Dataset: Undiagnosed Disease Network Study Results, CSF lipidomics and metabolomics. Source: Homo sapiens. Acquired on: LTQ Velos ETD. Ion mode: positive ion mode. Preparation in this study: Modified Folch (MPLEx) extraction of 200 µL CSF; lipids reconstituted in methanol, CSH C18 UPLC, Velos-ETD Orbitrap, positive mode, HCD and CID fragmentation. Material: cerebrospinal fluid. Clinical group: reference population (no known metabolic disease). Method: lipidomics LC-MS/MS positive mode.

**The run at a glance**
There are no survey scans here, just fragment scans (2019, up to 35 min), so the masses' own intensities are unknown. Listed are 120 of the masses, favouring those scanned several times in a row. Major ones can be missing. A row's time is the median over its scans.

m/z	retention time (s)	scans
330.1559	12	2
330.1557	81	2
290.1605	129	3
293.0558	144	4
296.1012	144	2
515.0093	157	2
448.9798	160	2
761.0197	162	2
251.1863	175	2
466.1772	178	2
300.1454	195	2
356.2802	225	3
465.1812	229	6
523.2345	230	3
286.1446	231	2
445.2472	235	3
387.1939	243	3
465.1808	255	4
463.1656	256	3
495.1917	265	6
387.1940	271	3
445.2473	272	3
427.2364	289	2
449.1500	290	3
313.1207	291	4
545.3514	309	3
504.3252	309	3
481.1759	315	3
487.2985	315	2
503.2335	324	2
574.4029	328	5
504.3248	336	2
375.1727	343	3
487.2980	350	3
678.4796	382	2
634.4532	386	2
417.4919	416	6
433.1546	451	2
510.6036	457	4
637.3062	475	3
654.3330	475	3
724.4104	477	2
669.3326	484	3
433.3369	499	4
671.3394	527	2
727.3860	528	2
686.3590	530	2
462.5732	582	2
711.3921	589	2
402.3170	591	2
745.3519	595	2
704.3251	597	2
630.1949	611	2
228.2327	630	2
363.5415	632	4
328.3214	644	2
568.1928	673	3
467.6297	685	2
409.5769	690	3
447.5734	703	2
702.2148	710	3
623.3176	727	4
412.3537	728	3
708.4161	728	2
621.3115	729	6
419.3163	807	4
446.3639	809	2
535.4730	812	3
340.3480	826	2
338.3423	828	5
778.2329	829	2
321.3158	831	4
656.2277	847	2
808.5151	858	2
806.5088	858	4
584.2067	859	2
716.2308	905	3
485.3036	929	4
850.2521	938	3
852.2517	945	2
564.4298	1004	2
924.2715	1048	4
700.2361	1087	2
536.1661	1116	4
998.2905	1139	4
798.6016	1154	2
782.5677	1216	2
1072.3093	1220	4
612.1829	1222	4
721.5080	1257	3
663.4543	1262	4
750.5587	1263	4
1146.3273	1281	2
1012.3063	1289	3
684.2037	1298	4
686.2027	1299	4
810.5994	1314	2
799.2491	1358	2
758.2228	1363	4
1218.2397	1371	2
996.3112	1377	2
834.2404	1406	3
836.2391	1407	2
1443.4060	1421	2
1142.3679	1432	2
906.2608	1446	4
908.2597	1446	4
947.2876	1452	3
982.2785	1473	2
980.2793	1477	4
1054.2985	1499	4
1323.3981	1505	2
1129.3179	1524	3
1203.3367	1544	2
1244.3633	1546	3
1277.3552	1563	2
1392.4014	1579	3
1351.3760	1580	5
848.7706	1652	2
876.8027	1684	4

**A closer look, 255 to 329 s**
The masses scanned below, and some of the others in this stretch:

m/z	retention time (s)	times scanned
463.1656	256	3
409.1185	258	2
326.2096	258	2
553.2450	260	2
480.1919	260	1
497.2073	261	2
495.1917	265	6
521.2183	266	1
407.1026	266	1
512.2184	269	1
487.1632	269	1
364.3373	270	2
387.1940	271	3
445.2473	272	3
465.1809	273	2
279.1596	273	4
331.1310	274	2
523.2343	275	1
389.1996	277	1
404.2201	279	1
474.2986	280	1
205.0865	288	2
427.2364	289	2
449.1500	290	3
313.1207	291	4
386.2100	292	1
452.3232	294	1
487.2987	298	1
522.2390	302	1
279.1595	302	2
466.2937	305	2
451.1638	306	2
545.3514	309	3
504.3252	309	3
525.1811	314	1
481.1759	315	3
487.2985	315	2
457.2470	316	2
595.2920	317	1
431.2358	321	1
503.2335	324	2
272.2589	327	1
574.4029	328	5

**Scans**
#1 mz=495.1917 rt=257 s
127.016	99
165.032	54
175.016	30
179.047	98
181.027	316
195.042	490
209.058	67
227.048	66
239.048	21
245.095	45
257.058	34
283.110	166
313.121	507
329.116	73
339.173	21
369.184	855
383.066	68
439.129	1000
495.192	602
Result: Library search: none. Candidate ion formulas, none certain: C21H37O9P2+, score 0.83. The first would be C21H36O9P2 as [M+H]+. Assuming C21H37O9P2+: assigned ions: 439.129 C17H29O9P2+, 383.066 C13H21O9P2+, 369.184 C19H30O5P+, 329.116 C15H22O6P+, 313.121 C15H22O5P+, 283.110 C14H20O4P+, 245.095 C11H18O4P+, 227.048 C10H12O4P+, 209.058 C7H14O5P+, 195.042 C6H12O5P+, 181.027 C5H10O5P+, 179.047 C6H12O4P+, 165.032 C5H10O4P+, 127.016 C2H8O4P+. Mass differences fit C4H8 to 439.129.

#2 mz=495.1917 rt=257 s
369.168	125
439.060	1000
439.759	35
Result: Tentative composition C25H28ClN6O3+. Much of the strong signal is not assigned to this ion.

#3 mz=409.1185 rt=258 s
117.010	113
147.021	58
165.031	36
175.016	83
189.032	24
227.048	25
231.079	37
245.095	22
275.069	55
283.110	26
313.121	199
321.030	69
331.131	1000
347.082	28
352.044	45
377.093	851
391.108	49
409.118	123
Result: Reads as metal adduct ion.

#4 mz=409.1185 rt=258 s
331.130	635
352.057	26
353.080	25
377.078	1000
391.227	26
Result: Reads as metal adduct ion. This scan alone may not settle the call.

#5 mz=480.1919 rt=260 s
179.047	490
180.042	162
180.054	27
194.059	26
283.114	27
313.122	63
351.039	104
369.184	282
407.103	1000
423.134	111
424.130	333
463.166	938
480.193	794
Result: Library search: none. Formula: undetermined. Mass differences fit NH3 to 463.166, C4H8 to 424.130.

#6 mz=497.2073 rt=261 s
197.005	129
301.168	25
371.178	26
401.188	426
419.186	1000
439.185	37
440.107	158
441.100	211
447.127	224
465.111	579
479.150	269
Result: Tentative composition C25H30ClN6O3+. This scan alone may not settle the call. Much of the strong signal is not assigned to this ion.

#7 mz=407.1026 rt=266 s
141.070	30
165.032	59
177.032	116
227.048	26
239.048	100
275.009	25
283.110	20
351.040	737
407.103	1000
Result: Tentative composition C16H25O8P2+.
Structure candidates for C16H24O8P2 [M+H]+, most likely first: COP1(=O)OCC2(CO1)COP(=O)(Oc1ccc(C(C)(C)C)cc1)OC2 (in silico) 0.14; none of these 0.86
Fragment ions: 407.103 C16H25O8P2+ precursor; 351.040 C12H17O8P2+; 239.048 C11H12O4P+; 177.032 C6H10O4P+; 165.032 C5H10O4P+; 141.070 C11H9+

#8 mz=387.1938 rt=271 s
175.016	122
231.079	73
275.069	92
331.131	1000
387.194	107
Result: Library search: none. Candidate ion formulas, none certain: C19H32O6P+, score 0.56; C24H28NaO3+, score 0.09. Assuming C19H32O6P+: peaks explained: 331.131 C15H24O6P+, 275.069 C11H16O6P+, 231.079 C10H16O4P+, 175.016 C6H8O4P+. Mass differences fit C4H8 to 331.131.

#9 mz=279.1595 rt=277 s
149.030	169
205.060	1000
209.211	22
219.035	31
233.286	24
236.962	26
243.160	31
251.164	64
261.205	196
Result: Ion formula C16H23O4+; adduct and structure open. This scan alone may not settle the call. Much of the strong signal is not assigned to this ion.

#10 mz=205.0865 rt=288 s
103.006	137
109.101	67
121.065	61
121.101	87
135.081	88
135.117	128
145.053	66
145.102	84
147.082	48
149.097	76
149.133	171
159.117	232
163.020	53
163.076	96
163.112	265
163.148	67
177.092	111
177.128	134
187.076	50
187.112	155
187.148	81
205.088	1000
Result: Tentative composition C12H13O3+. This scan alone may not settle the call.

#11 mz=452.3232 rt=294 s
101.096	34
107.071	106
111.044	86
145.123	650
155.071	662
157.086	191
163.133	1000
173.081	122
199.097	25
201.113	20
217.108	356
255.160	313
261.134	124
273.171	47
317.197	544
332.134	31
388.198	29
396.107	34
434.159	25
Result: Likely Bis[2-(2-butoxyethoxy)ethyl] hexandioate, CCCCOCCOCCOC(=O)CCCCC(=O)OCCOCCOCCCC (C22H42O8, [M+NH4]+).
Structure candidates for C22H42O8 [M+NH4]+, most likely first: Bis[2-(2-butoxyethoxy)ethyl] hexandioate, CCCCOCCOCCOC(=O)CCCCC(=O)OCCOCCOCCCC 0.72; bis[2-[2-(2-methylpropoxy)ethoxy]ethyl] hexanedioate, CC(C)COCCOCCOC(=O)CCCCC(=O)OCCOCCOCC(C)C 0.07; bis[2-(2-butoxyethoxy)ethyl] 3-methylpentanedioate, CCCCOCCOCCOC(=O)CC(C)CC(=O)OCCOCCOCCCC 0.03; none of these 0.18
Fragment ions: 217.108 C10H17O5+; 173.081 C8H13O4+; 163.133 C8H19O3+ (*OCCOCCOCCCC); 157.086 C8H13O3+; 155.071 C8H11O3+; 145.123 C8H17O2+ (*CCOCCOCCCC); 111.044 C6H7O2+; 107.071 C4H11O3+

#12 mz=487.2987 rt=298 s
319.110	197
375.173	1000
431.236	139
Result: Tentatively CC(C)(C)c1cc2c(c(C(C)(C)C)c1)OP(=O)(O)Oc1c(cc(C(C)(C)C)cc1C(C)(C)C)C2 (C29H43O4P, [M+H]+). Class: Organic phosphoric acids and derivatives.
Structure candidates for C29H43O4P [M+H]+, most likely first: CC(C)(C)c1cc2c(c(C(C)(C)C)c1)OP(=O)(O)Oc1c(cc(C(C)(C)C)cc1C(C)(C)C)C2 0.54; CC(C)(C)c1ccc2c(C(C)(C)C)c1Cc1c(C(C)(C)C)ccc(c1C(C)(C)C)OP(=O)(O)O2 0.04; COP1(=O)Oc2c(cc(C(C)(C)C)cc2C(C)(C)C)-c2cc(C(C)(C)C)cc(C(C)(C)C)c2O1 0.04; CC(C)(C)c1cc2c(c(C(C)(C)C)c1)Cc1c(cc(C(C)(C)C)cc1C(C)(C)C)OP(=O)(O)O2 0.04; none of these 0.34
Fragment ions: 431.236 C25H36O4P+; 375.173 C21H28O4P+; 319.110 C17H20O4P+

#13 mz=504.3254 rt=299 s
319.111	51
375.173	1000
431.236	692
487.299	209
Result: Tentative composition C29H47NO4P+.
Structure candidates for C29H43O4P [M+NH4]+, most likely first: CC(C)(C)c1cc2c(c(C(C)(C)C)c1)OP(=O)(O)Oc1c(cc(C(C)(C)C)cc1C(C)(C)C)C2 0.47; none of these 0.53
Fragment ions: 487.299 C29H44O4P+; 431.236 C25H36O4P+; 375.173 C21H28O4P+; 319.111 C17H20O4P+

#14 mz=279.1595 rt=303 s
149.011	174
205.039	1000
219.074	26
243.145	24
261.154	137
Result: Ion formula C16H23O4+; adduct and structure open. This scan alone may not settle the call. Much of the strong signal is not assigned to this ion.

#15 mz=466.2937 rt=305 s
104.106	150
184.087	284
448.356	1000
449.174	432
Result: Tentative composition C22H45NO7P+. This scan alone may not settle the call. Much of the strong signal is not assigned to this ion.

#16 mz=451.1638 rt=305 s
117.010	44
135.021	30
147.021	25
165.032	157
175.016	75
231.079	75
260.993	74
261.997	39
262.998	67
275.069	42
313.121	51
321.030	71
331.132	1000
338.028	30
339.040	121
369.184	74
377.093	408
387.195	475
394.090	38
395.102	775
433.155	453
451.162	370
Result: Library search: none. Candidate ion formulas, none certain: C19H33O8P2+, score 0.16. Mass differences fit C4H8 to 395.102.

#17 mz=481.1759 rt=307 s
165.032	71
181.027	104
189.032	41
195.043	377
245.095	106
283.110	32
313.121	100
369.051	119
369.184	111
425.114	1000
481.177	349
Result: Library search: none. Candidate ion formulas, none certain: C20H35O9P2+, score 0.39; C25H31NaO6P+, score 0.19. Mass differences fit C4H8 to 425.114.

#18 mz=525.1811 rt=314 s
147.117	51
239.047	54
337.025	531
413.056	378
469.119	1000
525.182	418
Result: Tentative composition C25H35O8P2+.
Structure candidates for C25H34O8P2 [M+H]+, most likely first: CC(C)(C)c1ccc(OP2(=O)OCC3(COP(=O)(Oc4ccccc4)OC3)CO2)c(C(C)(C)C)c1 (in silico) 0.13; none of these 0.87
Fragment ions: 525.182 C25H35O8P2+ precursor; 469.119 C21H27O8P2+; 413.056 C17H19O8P2+; 337.025 C11H15O8P2+; 239.047 C11H12O4P+; 147.117 C11H15+

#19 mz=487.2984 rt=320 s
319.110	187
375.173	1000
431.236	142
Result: Tentatively CC(C)(C)c1cc2c(c(C(C)(C)C)c1)OP(=O)(O)Oc1c(cc(C(C)(C)C)cc1C(C)(C)C)C2 (C29H43O4P, [M+H]+). Class: Organic phosphoric acids and derivatives.
Structure candidates for C29H43O4P [M+H]+, most likely first: CC(C)(C)c1cc2c(c(C(C)(C)C)c1)OP(=O)(O)Oc1c(cc(C(C)(C)C)cc1C(C)(C)C)C2 0.54; CC(C)(C)c1ccc2c(C(C)(C)C)c1Cc1c(C(C)(C)C)ccc(c1C(C)(C)C)OP(=O)(O)O2 0.04; COP1(=O)Oc2c(cc(C(C)(C)C)cc2C(C)(C)C)-c2cc(C(C)(C)C)cc(C(C)(C)C)c2O1 0.04; CC(C)(C)c1cc2c(c(C(C)(C)C)c1)Cc1c(cc(C(C)(C)C)cc1C(C)(C)C)OP(=O)(O)O2 0.04; none of these 0.34
Fragment ions: 431.236 C25H36O4P+; 375.173 C21H28O4P+; 319.110 C17H20O4P+

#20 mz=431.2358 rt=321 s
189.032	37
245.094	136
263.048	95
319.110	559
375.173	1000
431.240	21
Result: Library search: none. Candidate ion formulas, none certain: C25H36O4P+, score 0.11. Mass differences fit C4H8 to 375.173.

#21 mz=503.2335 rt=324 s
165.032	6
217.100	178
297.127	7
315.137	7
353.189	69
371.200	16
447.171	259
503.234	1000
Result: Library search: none. Candidate ion formulas, none certain: C24H41O7P2+, score 0.78. The first would be C24H40O7P2 as [M+H]+. Assuming C24H41O7P2+: fragments: 447.171 C20H33O7P2+, 353.189 C19H30O4P+, 217.100 C10H18O3P+. Mass differences fit C4H8 to 447.171.

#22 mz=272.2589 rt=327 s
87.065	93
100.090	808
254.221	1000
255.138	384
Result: Ion formula C16H34NO2+; adduct and structure open.

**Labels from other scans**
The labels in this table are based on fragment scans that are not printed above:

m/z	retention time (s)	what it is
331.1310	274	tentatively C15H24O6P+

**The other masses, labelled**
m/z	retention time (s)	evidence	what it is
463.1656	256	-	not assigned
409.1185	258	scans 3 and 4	probably a metal adduct ion
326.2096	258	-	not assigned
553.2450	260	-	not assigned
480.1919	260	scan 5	not assigned
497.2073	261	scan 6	tentatively C25H30ClN6O3+ (the spectrum may be mixed)
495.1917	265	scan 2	tentatively C25H28ClN6O3+ (the spectrum may be mixed)
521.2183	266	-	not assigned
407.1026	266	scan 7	tentatively C16H25O8P2+
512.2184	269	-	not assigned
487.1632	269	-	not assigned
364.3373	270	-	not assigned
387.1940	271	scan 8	not assigned
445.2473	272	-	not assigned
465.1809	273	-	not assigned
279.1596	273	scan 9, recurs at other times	probably C16H23O4+ (the spectrum may be mixed) (perhaps background, or a peak's tail)
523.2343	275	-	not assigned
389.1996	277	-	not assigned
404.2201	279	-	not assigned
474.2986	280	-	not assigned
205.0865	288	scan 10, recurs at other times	tentatively C12H13O3+ (perhaps background, or a peak's tail)
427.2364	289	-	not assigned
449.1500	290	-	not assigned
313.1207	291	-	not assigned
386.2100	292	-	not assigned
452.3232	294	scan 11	likely Bis[2-(2-butoxyethoxy)ethyl] hexandioate, C22H42O8 [M+NH4]+, usually a lab contaminant
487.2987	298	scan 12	tentatively CC(C)(C)c1cc2c(c(C(C)(C)C)c1)OP(=O)(O)Oc1c(cc(C(C)(C)C)cc1C(C)(C)C)C2, C29H43O4P [M+H]+, usually a lab contaminant
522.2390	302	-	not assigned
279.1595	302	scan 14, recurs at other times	probably C16H23O4+ (the spectrum may be mixed) (perhaps background, or a peak's tail)
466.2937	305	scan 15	tentatively C22H45NO7P+ (the spectrum may be mixed)
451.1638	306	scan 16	not assigned
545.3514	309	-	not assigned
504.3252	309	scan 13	tentatively C29H47NO4P+
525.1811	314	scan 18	tentatively C25H35O8P2+
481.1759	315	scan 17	not assigned
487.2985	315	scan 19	tentatively CC(C)(C)c1cc2c(c(C(C)(C)C)c1)OP(=O)(O)Oc1c(cc(C(C)(C)C)cc1C(C)(C)C)C2, C29H43O4P [M+H]+, usually a lab contaminant
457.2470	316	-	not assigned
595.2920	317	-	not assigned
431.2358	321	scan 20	not assigned
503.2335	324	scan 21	not assigned
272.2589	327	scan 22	probably C16H34NO2+
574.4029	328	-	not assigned